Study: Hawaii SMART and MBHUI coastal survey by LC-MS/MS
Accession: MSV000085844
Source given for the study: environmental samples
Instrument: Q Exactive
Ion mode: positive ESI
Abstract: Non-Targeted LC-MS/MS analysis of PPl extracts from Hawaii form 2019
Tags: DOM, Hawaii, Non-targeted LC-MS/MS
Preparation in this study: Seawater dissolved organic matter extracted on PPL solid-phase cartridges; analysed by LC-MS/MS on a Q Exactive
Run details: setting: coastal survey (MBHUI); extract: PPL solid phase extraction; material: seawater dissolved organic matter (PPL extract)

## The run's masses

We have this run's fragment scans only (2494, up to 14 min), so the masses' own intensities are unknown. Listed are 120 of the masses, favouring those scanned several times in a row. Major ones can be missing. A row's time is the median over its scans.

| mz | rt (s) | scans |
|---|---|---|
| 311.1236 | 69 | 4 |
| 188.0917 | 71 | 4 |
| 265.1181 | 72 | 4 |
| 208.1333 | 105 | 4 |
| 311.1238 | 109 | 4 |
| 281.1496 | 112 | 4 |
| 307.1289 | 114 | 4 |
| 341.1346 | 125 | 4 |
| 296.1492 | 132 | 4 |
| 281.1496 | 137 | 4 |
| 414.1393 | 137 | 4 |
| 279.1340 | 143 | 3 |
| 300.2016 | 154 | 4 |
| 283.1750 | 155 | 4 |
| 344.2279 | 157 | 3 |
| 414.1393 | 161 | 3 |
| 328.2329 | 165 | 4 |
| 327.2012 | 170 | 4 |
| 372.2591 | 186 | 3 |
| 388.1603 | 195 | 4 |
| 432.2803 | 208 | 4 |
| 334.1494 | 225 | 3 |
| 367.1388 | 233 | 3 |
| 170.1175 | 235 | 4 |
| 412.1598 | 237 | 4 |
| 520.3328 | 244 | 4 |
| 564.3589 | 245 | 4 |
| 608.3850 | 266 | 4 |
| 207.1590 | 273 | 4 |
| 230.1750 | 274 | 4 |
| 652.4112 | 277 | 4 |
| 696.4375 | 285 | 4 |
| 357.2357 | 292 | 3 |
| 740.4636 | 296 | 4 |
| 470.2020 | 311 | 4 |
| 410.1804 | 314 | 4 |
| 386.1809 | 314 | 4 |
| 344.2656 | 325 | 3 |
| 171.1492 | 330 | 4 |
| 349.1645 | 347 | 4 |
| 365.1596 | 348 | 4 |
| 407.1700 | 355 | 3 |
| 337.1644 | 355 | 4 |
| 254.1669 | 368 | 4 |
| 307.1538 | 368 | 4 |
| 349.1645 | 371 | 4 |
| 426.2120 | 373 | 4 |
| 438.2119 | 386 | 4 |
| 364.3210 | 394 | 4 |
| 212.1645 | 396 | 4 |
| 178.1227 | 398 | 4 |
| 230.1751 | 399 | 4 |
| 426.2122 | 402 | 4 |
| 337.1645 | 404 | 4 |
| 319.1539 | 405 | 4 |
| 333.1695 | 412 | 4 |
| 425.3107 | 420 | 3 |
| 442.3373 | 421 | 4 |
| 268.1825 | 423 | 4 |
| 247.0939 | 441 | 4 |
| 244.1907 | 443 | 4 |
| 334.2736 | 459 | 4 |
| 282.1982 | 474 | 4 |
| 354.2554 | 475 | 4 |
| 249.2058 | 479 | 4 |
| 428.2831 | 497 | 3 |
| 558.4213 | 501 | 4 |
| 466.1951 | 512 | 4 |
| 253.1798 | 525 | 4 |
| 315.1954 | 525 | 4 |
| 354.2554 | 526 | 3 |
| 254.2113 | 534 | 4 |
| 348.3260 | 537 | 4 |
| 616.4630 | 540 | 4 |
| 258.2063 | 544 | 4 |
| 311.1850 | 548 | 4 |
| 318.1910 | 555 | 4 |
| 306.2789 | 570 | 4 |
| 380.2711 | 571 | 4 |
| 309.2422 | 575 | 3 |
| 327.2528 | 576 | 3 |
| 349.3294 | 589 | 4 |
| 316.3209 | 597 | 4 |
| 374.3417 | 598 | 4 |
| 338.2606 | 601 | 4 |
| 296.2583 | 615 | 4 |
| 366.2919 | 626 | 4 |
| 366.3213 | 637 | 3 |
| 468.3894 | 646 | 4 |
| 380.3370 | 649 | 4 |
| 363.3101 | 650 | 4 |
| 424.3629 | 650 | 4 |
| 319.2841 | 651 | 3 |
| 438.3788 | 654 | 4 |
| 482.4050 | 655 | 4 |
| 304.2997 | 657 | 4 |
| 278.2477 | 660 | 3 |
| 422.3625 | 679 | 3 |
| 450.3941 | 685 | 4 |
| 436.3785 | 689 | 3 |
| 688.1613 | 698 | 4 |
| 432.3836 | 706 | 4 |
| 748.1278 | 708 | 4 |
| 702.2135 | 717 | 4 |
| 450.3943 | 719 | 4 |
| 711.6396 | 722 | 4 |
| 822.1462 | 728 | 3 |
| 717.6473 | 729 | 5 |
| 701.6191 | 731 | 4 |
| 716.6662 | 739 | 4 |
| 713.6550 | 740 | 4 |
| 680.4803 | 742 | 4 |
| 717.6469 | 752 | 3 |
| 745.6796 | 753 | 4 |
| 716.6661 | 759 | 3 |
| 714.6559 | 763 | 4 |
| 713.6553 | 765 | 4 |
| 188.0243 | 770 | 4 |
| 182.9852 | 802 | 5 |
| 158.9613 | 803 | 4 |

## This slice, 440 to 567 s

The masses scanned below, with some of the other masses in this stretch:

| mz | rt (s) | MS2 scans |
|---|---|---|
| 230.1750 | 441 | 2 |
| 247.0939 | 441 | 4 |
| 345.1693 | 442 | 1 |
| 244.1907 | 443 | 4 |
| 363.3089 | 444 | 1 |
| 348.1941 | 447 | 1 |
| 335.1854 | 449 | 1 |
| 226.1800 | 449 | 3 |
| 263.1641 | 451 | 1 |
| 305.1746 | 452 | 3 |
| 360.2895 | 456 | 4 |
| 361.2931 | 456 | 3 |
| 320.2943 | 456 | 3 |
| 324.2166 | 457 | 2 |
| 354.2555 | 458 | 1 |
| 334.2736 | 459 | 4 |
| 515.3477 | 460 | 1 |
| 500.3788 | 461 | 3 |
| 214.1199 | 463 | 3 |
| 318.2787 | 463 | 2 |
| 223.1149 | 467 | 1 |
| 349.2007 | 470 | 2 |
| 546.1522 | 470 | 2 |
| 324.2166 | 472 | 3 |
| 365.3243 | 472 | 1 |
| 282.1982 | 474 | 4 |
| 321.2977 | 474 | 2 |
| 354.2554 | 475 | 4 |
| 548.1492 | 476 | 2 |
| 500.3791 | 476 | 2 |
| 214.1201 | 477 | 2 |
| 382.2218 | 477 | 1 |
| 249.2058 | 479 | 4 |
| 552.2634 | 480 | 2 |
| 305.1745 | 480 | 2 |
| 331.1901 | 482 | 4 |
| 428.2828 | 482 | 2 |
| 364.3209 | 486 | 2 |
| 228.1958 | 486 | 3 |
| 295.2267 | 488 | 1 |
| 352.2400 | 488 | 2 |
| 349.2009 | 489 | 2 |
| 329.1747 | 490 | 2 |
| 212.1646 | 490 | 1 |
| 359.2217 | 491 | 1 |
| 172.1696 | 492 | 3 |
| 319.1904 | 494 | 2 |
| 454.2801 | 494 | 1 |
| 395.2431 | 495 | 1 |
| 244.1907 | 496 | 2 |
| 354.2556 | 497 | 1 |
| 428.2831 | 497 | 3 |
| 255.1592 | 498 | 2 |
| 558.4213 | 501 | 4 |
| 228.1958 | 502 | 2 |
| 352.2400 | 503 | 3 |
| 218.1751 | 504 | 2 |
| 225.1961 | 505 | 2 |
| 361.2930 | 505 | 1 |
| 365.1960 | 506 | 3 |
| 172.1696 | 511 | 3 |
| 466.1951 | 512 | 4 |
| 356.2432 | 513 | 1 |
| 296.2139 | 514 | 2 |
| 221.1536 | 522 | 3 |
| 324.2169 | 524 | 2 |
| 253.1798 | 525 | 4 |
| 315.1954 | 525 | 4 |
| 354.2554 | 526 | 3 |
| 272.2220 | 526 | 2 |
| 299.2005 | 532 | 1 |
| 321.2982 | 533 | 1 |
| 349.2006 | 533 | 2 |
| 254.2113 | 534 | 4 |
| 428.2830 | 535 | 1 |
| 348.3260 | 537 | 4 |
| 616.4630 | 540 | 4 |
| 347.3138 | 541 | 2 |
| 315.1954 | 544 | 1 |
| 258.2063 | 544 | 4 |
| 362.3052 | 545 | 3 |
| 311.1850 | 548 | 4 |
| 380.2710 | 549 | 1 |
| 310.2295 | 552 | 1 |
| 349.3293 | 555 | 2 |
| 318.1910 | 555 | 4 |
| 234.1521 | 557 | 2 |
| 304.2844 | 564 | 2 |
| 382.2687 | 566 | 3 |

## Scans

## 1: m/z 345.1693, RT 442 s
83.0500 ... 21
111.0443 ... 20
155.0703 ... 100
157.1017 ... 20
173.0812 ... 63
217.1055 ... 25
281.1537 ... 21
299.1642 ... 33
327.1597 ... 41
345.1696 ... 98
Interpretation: Ion formula C20H25O5+; adduct and structure open.
Peaks: m/z 345.1696 C20H25O5+ (precursor); m/z 327.1597 C20H23O4+; m/z 299.1642 C19H23O3+; m/z 281.1537 C19H21O2+; m/z 173.0812 C8H13O4+; m/z 157.1017 C12H13+; m/z 155.0703 C8H11O3+; m/z 111.0443 C6H7O2+; m/z 83.0500 C5H7O+

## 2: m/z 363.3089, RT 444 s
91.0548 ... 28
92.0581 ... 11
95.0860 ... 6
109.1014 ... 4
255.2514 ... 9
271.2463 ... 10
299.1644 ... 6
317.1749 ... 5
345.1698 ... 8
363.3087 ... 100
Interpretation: C23H40NO2+; most likely C23H40NO2 as [M]+. No structure assigned. The selected precursor is its M+1 isotope peak.

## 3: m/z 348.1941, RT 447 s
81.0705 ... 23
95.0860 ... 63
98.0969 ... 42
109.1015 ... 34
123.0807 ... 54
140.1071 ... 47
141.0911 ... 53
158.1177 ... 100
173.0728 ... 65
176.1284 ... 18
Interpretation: By mass alone: 158.1177 C8H16NO2+, 141.0911 C8H13O2+, 140.1071 C8H14NO+, 123.0807 C8H11O+, 109.1015 C8H13+, 98.0969 C6H12N+, 95.0860 C7H11+, 81.0705 C6H9+.

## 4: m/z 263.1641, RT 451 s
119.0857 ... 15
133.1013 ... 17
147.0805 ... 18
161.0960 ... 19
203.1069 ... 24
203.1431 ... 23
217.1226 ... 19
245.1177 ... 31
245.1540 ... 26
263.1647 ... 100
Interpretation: Ion formula C16H23O3+; adduct and structure open.
Peaks: m/z 263.1647 C16H23O3+ (precursor); m/z 245.1540 C16H21O2+; m/z 217.1226 C14H17O2+; m/z 203.1431 C14H19O+; m/z 203.1069 C13H15O2+; m/z 161.0960 C11H13O+; m/z 147.0805 C10H11O+; m/z 133.1013 C10H13+; m/z 119.0857 C9H11+

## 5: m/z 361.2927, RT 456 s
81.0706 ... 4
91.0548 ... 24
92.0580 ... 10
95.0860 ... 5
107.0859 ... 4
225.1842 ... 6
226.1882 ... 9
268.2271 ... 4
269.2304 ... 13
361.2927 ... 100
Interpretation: Ion formula C23H38NO2+; adduct and structure open. Likely class: Benzene and substituted derivatives. The selected precursor is its M+1 isotope peak.

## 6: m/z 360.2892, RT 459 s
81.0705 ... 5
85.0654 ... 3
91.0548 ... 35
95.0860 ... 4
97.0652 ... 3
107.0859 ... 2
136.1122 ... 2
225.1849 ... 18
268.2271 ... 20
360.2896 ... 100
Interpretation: Ion formula C23H38NO2+; adduct and structure open. Likely class: Benzene and substituted derivatives.
Peaks: m/z 360.2896 C23H38NO2+ (precursor); m/z 268.2271 C16H30NO2+; m/z 225.1849 C14H25O2+; m/z 136.1122 C9H14N+; m/z 107.0859 C8H11+; m/z 97.0652 C6H9O+; m/z 95.0860 C7H11+; m/z 91.0548 C7H7+; m/z 85.0654 C5H9O+; m/z 81.0705 C6H9+

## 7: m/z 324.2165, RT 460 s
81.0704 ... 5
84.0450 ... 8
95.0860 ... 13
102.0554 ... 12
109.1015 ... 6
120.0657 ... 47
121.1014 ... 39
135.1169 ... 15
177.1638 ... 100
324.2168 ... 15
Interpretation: C18H30NO4+; most likely C18H29NO4 as [M+H]+. No structure assigned. Likely class: Carboxylic acids and derivatives.
Peaks: m/z 324.2168 C18H30NO4+ (precursor); m/z 177.1638 C13H21+; m/z 135.1169 C10H15+; m/z 121.1014 C9H13+; m/z 120.0657 C4H10NO3+; m/z 109.1015 C8H13+; m/z 102.0554 C4H8NO2+; m/z 95.0860 C7H11+; m/z 84.0450 C4H6NO+; m/z 81.0704 C6H9+

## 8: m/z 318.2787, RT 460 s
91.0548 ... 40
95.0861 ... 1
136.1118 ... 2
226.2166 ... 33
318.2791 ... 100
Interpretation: C21H36NO+; most likely C21H36NO as [M]+. No structure assigned. Likely class: Benzene and substituted derivatives.
Possible structures for C21H36NO [M]+ (probability): CC(=O)CCCCCCCCCC[N+](C)(C)Cc1ccccc1 (in silico) 23%; other 77%
Peaks: m/z 318.2791 C21H36NO+ (precursor); m/z 226.2166 C14H28NO+; m/z 136.1118 C9H14N+; m/z 91.0548 C7H7+

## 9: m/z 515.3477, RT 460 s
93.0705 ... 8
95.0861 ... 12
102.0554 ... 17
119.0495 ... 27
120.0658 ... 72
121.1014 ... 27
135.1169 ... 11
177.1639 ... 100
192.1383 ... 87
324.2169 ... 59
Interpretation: By mass alone: 135.1169 C10H15+, 121.1014 C9H13+, 120.0658 C4H10NO3+, 102.0554 C4H8NO2+, 95.0861 C7H11+, 93.0705 C7H9+.

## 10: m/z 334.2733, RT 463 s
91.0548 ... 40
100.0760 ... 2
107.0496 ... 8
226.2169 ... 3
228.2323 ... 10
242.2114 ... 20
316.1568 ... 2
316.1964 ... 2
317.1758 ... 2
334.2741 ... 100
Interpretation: C21H36NO2+; most likely C21H36NO2 as [M]+. No structure assigned.
Possible structures for C21H36NO2 [M]+ (probability): C[N+](C)(CCCCCCCCCCCC(=O)O)Cc1ccccc1 (in silico) 19%; benzyl-(2-decoxy-2-oxoethyl)-dimethylazanium, CCCCCCCCCCOC(=O)C[N+](C)(C)Cc1ccccc1 5%; other 76%
Peaks: m/z 334.2741 C21H36NO2+ (precursor); m/z 242.2114 C14H28NO2+; m/z 228.2323 C14H30NO+; m/z 226.2169 C14H28NO+; m/z 107.0496 C7H7O+; m/z 100.0760 C5H10NO+; m/z 91.0548 C7H7+

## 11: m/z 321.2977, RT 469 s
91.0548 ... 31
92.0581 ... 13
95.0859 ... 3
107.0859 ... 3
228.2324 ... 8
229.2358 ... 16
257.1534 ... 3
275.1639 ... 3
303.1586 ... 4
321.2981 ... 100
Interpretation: By mass alone: 107.0859 C8H11+, 95.0859 C7H11+, 91.0548 C7H7+. Often a marker: 91.0548 (benzyl or tropylium); isomers are possible.

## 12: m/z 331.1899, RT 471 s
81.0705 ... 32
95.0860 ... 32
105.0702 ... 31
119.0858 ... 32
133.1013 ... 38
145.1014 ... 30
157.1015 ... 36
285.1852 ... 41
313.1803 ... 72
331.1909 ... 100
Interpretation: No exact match. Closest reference: 7-hydroxy-1,4a-dimethyl-9-oxo-7-propan-2-yl-2,3,4,4b,5,6,10,10a-octahydrophenanthrene-1-carboxylic acid, CC(C)C1(O)C=C2C(=O)CC3C(C)(C(=O)O)CCCC3(C)C2CC1 ([M+H-H2O]+ 317.2111), shifted by +13.9793 (+O -H2). (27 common, 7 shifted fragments) Ion formula C20H27O4+. The link is tentative.
Peaks: m/z 331.1909 C20H27O4+ (precursor); m/z 313.1803 C20H25O3+; m/z 285.1852 C19H25O2+; m/z 157.1015 C12H13+; m/z 145.1014 C11H13+; m/z 133.1013 C10H13+; m/z 119.0858 C9H11+; m/z 105.0702 C8H9+; m/z 95.0860 C7H11+; m/z 81.0705 C6H9+

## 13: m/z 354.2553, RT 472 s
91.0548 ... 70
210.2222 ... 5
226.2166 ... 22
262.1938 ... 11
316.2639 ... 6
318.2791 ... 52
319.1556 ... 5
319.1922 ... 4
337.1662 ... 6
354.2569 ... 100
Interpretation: Neutral losses: HCl to 318.2791. By mass alone: 91.0548 C7H7+. Often a marker: 91.0548 (benzyl or tropylium); isomers are possible.

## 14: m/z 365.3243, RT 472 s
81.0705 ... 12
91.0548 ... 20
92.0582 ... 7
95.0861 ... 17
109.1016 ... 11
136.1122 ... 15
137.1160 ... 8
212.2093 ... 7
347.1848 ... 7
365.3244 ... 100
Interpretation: By mass alone: 136.1122 C9H14N+, 109.1016 C8H13+, 95.0861 C7H11+, 91.0548 C7H7+, 81.0705 C6H9+. Often a marker: 91.0548 (benzyl or tropylium); isomers are possible.

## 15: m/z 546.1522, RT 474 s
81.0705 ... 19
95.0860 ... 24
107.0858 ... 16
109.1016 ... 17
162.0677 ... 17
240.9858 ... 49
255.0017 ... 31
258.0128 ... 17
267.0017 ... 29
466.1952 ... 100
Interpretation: By mass alone: 109.1016 C8H13+, 107.0858 C8H11+, 95.0860 C7H11+, 81.0705 C6H9+.

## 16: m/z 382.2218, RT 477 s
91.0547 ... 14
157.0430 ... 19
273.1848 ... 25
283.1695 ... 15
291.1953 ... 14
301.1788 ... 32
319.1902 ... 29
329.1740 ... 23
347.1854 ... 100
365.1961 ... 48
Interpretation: C20H32NO6+; most likely C20H28O6 as [M+NH4]+. No structure assigned.
Peaks: m/z 365.1961 C20H29O6+; m/z 347.1854 C20H27O5+; m/z 283.1695 C19H23O2+; m/z 273.1848 C18H25O2+; m/z 91.0547 C7H7+

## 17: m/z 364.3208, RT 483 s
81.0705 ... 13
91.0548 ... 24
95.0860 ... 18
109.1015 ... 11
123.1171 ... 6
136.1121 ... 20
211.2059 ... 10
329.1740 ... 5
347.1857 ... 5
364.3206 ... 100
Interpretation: Tentative composition C23H42NO2+.
Peaks: m/z 364.3206 C23H42NO2+ (precursor); m/z 211.2059 C14H27O+; m/z 136.1121 C9H14N+; m/z 123.1171 C9H15+; m/z 109.1015 C8H13+; m/z 95.0860 C7H11+; m/z 91.0548 C7H7+; m/z 81.0705 C6H9+

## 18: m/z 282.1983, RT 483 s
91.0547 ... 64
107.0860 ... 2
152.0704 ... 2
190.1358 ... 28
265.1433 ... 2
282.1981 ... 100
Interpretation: Tentative composition C17H29ClN+. Likely class: Benzene and substituted derivatives.
Peaks: m/z 282.1981 C17H29ClN+ (precursor); m/z 190.1358 C10H21ClN+; m/z 91.0547 C7H7+

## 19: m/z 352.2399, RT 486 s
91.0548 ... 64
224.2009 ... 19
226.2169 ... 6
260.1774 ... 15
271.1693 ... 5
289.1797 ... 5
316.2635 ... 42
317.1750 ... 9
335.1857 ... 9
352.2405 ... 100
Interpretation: Neutral losses: HCl to 316.2635. By mass alone: 91.0548 C7H7+. Often a marker: 91.0548 (benzyl or tropylium); isomers are possible.

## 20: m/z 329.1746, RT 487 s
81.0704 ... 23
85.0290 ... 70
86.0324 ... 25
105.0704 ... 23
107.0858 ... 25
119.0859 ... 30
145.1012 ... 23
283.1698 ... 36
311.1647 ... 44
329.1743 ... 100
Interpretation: Ion formula C20H25O4+; adduct and structure open.
Peaks: m/z 329.1743 C20H25O4+ (precursor); m/z 311.1647 C20H23O3+; m/z 283.1698 C19H23O2+; m/z 145.1012 C11H13+; m/z 119.0859 C9H11+; m/z 107.0858 C8H11+; m/z 105.0704 C8H9+; m/z 85.0290 C4H5O2+; m/z 81.0704 C6H9+

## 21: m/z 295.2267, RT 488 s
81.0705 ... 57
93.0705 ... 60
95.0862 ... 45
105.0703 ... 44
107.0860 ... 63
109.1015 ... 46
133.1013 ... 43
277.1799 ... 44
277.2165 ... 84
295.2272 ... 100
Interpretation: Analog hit: FA 18:3;O2 | [M+H-H2O]+ | delta +2.0157 | +H2. 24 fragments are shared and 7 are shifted. That gives C18H31O3+. The link is tentative.
Peaks: m/z 295.2272 C18H31O3+ (precursor); m/z 277.2165 C18H29O2+; m/z 133.1013 C10H13+; m/z 109.1015 C8H13+; m/z 107.0860 C8H11+; m/z 105.0703 C8H9+; m/z 95.0862 C7H11+; m/z 93.0705 C7H9+; m/z 81.0705 C6H9+

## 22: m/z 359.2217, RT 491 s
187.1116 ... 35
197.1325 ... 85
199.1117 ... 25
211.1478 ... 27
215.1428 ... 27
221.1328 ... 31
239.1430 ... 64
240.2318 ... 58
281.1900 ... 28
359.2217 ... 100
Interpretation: Ion formula C22H31O4+; adduct and structure open.
Peaks: m/z 359.2217 C22H31O4+ (precursor); m/z 281.1900 C20H25O+; m/z 239.1430 C17H19O+; m/z 215.1428 C15H19O+; m/z 211.1478 C16H19+; m/z 199.1117 C14H15O+; m/z 197.1325 C15H17+; m/z 187.1116 C13H15O+

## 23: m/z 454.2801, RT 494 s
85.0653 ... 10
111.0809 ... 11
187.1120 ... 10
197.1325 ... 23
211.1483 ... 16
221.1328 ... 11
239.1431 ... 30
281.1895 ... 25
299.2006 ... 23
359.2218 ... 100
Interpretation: C24H40NO7+; most likely C24H36O7 as [M+NH4]+. No structure assigned.
Peaks: m/z 359.2218 C22H31O4+; m/z 239.1431 C17H19O+; m/z 221.1328 C17H17+; m/z 211.1483 C16H19+; m/z 197.1325 C15H17+; m/z 187.1120 C13H15O+; m/z 111.0809 C7H11O+; m/z 85.0653 C5H9O+

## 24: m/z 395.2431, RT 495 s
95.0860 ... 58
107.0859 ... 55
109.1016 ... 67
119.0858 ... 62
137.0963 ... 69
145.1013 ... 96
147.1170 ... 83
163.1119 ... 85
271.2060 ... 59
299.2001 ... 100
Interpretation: C22H35O6+; most likely C22H34O6 as [M+H]+. No structure assigned.
Peaks: m/z 271.2060 C19H27O+; m/z 163.1119 C11H15O+; m/z 147.1170 C11H15+; m/z 145.1013 C11H13+; m/z 137.0963 C9H13O+; m/z 119.0858 C9H11+; m/z 109.1016 C8H13+; m/z 107.0859 C8H11+; m/z 95.0860 C7H11+

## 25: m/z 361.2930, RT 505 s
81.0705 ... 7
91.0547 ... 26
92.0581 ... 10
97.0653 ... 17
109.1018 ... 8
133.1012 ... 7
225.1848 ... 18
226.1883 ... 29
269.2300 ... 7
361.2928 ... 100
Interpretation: Ion formula C23H38NO2+; adduct and structure open. Likely class: Benzene and substituted derivatives. The selected precursor is its M+1 isotope peak.

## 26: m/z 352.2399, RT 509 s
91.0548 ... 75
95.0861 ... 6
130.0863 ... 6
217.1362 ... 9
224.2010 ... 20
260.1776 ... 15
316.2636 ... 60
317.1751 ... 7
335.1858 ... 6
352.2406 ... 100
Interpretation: Neutral losses: HCl to 316.2636. By mass alone: 130.0863 C6H12NO2+, 95.0861 C7H11+, 91.0548 C7H7+. Often a marker: 91.0548 (benzyl or tropylium); isomers are possible.

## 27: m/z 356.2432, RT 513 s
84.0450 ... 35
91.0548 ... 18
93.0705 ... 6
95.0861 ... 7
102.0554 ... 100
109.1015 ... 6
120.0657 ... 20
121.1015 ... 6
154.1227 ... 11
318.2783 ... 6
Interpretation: C19H34NO5+; most likely C19H33NO5 as [M+H]+. No structure assigned. Likely class: Carboxylic acids and derivatives.
Peaks: m/z 154.1227 C9H16NO+; m/z 121.1015 C9H13+; m/z 120.0657 C4H10NO3+; m/z 109.1015 C8H13+; m/z 102.0554 C4H8NO2+; m/z 95.0861 C7H11+; m/z 93.0705 C7H9+; m/z 91.0548 C7H7+; m/z 84.0450 C4H6NO+

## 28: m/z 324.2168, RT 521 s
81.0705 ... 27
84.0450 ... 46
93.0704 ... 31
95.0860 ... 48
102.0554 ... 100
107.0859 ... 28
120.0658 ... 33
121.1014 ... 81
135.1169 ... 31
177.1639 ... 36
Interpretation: C18H30NO4+; most likely C18H29NO4 as [M+H]+. No structure assigned. Likely class: Carboxylic acids and derivatives.
Peaks: m/z 177.1639 C13H21+; m/z 135.1169 C10H15+; m/z 121.1014 C9H13+; m/z 120.0658 C4H10NO3+; m/z 107.0859 C8H11+; m/z 102.0554 C4H8NO2+; m/z 95.0860 C7H11+; m/z 93.0704 C7H9+; m/z 84.0450 C4H6NO+; m/z 81.0705 C6H9+

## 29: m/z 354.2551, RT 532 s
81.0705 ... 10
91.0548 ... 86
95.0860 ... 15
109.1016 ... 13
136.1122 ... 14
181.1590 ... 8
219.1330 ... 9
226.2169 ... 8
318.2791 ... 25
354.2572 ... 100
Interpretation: Neutral losses: HCl to 318.2791. By mass alone: 136.1122 C9H14N+, 109.1016 C8H13+, 95.0860 C7H11+, 91.0548 C7H7+, 81.0705 C6H9+. Often a marker: 91.0548 (benzyl or tropylium); isomers are possible.

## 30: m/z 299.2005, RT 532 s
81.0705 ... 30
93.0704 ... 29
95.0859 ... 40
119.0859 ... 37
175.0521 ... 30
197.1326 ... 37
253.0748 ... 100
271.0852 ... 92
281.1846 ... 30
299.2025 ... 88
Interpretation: Ion formula C20H27O2+; adduct and structure open.
Peaks: m/z 299.2025 C20H27O2+ (precursor); m/z 197.1326 C15H17+; m/z 119.0859 C9H11+; m/z 95.0859 C7H11+; m/z 93.0704 C7H9+; m/z 81.0705 C6H9+

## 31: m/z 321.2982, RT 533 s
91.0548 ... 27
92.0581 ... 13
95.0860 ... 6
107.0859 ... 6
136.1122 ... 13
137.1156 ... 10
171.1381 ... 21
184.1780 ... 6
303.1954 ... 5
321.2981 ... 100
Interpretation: Ion formula C21H38NO+; adduct and structure open. Likely class: Benzene and substituted derivatives. The selected precursor is its M+1 isotope peak.

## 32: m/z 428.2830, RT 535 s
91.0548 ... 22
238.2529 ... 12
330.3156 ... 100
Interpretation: Candidate ion formulas, none certain: C23H42NO4S+ 0.58. If right, neutral C23H41NO4S, [M+H]+. If C23H42NO4S+: assigned product ions: 330.3156 C23H40N+, 238.2529 C16H32N+, 91.0548 C7H7+.

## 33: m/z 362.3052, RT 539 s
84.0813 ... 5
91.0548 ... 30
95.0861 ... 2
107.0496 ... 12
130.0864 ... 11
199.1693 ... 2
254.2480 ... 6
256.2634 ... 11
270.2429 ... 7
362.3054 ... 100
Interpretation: Ion formula C23H40NO2+; adduct and structure open.
Peaks: m/z 362.3054 C23H40NO2+ (precursor); m/z 270.2429 C16H32NO2+; m/z 256.2634 C16H34NO+; m/z 254.2480 C16H32NO+; m/z 199.1693 C12H23O2+; m/z 130.0864 C6H12NO2+; m/z 107.0496 C7H7O+; m/z 95.0861 C7H11+; m/z 91.0548 C7H7+; m/z 84.0813 C5H10N+

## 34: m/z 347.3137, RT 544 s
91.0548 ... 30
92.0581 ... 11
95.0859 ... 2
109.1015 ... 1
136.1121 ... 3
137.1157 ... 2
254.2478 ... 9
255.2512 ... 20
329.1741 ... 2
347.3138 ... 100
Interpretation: C23H40NO+; most likely C23H40NO as [M]+. No structure assigned. Likely class: Benzene and substituted derivatives. The selected precursor is its M+1 isotope peak.

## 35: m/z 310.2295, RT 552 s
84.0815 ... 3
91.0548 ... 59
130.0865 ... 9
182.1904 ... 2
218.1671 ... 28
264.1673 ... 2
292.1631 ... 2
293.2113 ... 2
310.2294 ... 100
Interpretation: C19H33ClN+; most likely C19H32ClN as [M+H]+. No structure assigned.
Possible structures (probability): N-benzyl-12-chlorododecan-1-amine, ClCCCCCCCCCCCCNCc1ccccc1 as [M+H]+ 8%; benzyl-(chloromethyl)-decyl-methylazanium, CCCCCCCCCC[N+](C)(CCl)Cc1ccccc1 as [M]+ 4%; other 88%
Peaks: m/z 310.2294 C19H33ClN+ (precursor); m/z 218.1671 C12H25ClN+; m/z 91.0548 C7H7+; m/z 84.0815 C5H10N+

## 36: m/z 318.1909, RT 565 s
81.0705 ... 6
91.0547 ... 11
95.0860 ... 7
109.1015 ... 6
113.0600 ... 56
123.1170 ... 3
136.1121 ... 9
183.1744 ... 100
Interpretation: C15H28NO6+; most likely C15H24O6 as [M+NH4]+. No structure assigned.
Peaks: m/z 183.1744 C12H23O+; m/z 113.0600 C6H9O2+; m/z 109.1015 C8H13+; m/z 95.0860 C7H11+; m/z 91.0547 C7H7+; m/z 81.0705 C6H9+

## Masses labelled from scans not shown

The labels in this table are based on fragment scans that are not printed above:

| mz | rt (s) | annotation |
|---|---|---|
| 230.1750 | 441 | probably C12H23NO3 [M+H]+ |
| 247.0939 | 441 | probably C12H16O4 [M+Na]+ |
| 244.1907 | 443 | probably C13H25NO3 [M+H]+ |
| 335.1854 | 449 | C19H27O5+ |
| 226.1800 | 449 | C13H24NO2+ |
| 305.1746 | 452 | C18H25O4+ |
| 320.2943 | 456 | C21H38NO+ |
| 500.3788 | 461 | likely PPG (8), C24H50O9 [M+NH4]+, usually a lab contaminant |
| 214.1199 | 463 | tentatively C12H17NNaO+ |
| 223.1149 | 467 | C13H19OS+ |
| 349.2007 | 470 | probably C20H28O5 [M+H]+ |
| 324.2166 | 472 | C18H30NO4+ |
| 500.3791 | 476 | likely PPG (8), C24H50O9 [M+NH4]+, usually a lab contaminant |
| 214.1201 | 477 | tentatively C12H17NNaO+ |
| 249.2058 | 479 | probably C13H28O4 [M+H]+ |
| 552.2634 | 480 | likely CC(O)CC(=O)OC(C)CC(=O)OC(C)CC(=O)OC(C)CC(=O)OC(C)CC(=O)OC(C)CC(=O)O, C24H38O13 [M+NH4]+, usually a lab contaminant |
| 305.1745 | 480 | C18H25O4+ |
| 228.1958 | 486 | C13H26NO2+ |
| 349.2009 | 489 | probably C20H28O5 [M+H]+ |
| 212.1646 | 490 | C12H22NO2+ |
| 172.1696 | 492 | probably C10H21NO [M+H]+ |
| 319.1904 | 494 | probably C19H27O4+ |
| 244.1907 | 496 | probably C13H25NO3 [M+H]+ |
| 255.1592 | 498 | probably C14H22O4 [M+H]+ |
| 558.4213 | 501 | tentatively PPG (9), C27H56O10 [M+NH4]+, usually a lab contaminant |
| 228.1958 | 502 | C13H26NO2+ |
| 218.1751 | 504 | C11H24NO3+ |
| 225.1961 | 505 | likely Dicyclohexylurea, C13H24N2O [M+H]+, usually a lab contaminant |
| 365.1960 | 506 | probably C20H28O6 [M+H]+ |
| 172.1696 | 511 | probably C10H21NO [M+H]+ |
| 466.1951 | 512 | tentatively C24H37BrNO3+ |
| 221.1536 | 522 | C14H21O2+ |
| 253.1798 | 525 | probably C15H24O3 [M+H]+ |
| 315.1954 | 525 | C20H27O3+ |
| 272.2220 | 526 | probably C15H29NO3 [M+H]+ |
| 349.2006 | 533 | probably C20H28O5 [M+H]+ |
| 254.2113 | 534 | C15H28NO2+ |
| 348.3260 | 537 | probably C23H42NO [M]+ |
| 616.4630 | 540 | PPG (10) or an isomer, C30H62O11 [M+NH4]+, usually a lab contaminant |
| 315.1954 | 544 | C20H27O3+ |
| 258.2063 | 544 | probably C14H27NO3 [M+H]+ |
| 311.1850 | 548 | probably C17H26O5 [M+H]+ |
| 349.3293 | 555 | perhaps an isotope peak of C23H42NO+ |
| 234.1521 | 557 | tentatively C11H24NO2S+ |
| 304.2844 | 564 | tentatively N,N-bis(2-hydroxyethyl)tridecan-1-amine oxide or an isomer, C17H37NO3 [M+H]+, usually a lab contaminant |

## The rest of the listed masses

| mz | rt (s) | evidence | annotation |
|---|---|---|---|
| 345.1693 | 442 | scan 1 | C20H25O5+ |
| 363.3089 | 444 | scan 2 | perhaps an isotope peak of C23H40NO2+ |
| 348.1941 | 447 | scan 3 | unknown |
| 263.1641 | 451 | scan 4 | C16H23O3+ |
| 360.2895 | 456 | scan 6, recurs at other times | C23H38NO2+ (perhaps background, or a peak's tail) |
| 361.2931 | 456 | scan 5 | perhaps an isotope peak of C23H38NO2+ |
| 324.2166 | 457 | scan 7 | probably C18H29NO4 [M+H]+ |
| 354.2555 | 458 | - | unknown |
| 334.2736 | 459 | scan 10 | probably C21H36NO2 [M]+ |
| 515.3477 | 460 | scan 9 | unknown |
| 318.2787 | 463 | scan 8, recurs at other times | probably C21H36NO [M]+ (perhaps background, or a peak's tail) |
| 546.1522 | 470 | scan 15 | unknown |
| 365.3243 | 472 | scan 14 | unknown |
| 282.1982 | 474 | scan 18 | tentatively C17H29ClN+ |
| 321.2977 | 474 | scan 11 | unknown |
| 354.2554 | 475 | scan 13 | unknown |
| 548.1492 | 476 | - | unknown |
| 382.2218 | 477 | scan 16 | probably C20H28O6 [M+NH4]+ |
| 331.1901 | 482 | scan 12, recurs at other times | C20H27O4+ (perhaps background, or a peak's tail) |
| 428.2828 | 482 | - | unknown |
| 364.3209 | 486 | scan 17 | tentatively C23H42NO2+ |
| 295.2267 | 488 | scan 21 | C18H31O3+ |
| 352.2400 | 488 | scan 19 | unknown |
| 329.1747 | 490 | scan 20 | C20H25O4+ |
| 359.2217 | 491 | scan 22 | C22H31O4+ |
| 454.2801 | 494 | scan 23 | probably C24H36O7 [M+NH4]+ |
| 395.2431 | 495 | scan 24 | probably C22H34O6 [M+H]+ |
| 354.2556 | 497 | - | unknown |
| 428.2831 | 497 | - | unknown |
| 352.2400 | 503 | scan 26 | unknown |
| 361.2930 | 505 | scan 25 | perhaps an isotope peak of C23H38NO2+ |
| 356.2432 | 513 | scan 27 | probably C19H33NO5 [M+H]+ |
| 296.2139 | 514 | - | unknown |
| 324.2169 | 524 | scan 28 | probably C18H29NO4 [M+H]+ |
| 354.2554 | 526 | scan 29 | unknown |
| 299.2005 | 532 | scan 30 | C20H27O2+ |
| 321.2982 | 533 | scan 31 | perhaps an isotope peak of C21H38NO+ |
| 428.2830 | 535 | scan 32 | unknown |
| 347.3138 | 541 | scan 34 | perhaps an isotope peak of C23H40NO+ |
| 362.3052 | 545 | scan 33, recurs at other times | C23H40NO2+ (perhaps background, or a peak's tail) |
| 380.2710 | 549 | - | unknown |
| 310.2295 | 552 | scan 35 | probably C19H32ClN [M+H]+ |
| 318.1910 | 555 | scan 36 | probably C15H24O6 [M+NH4]+ |
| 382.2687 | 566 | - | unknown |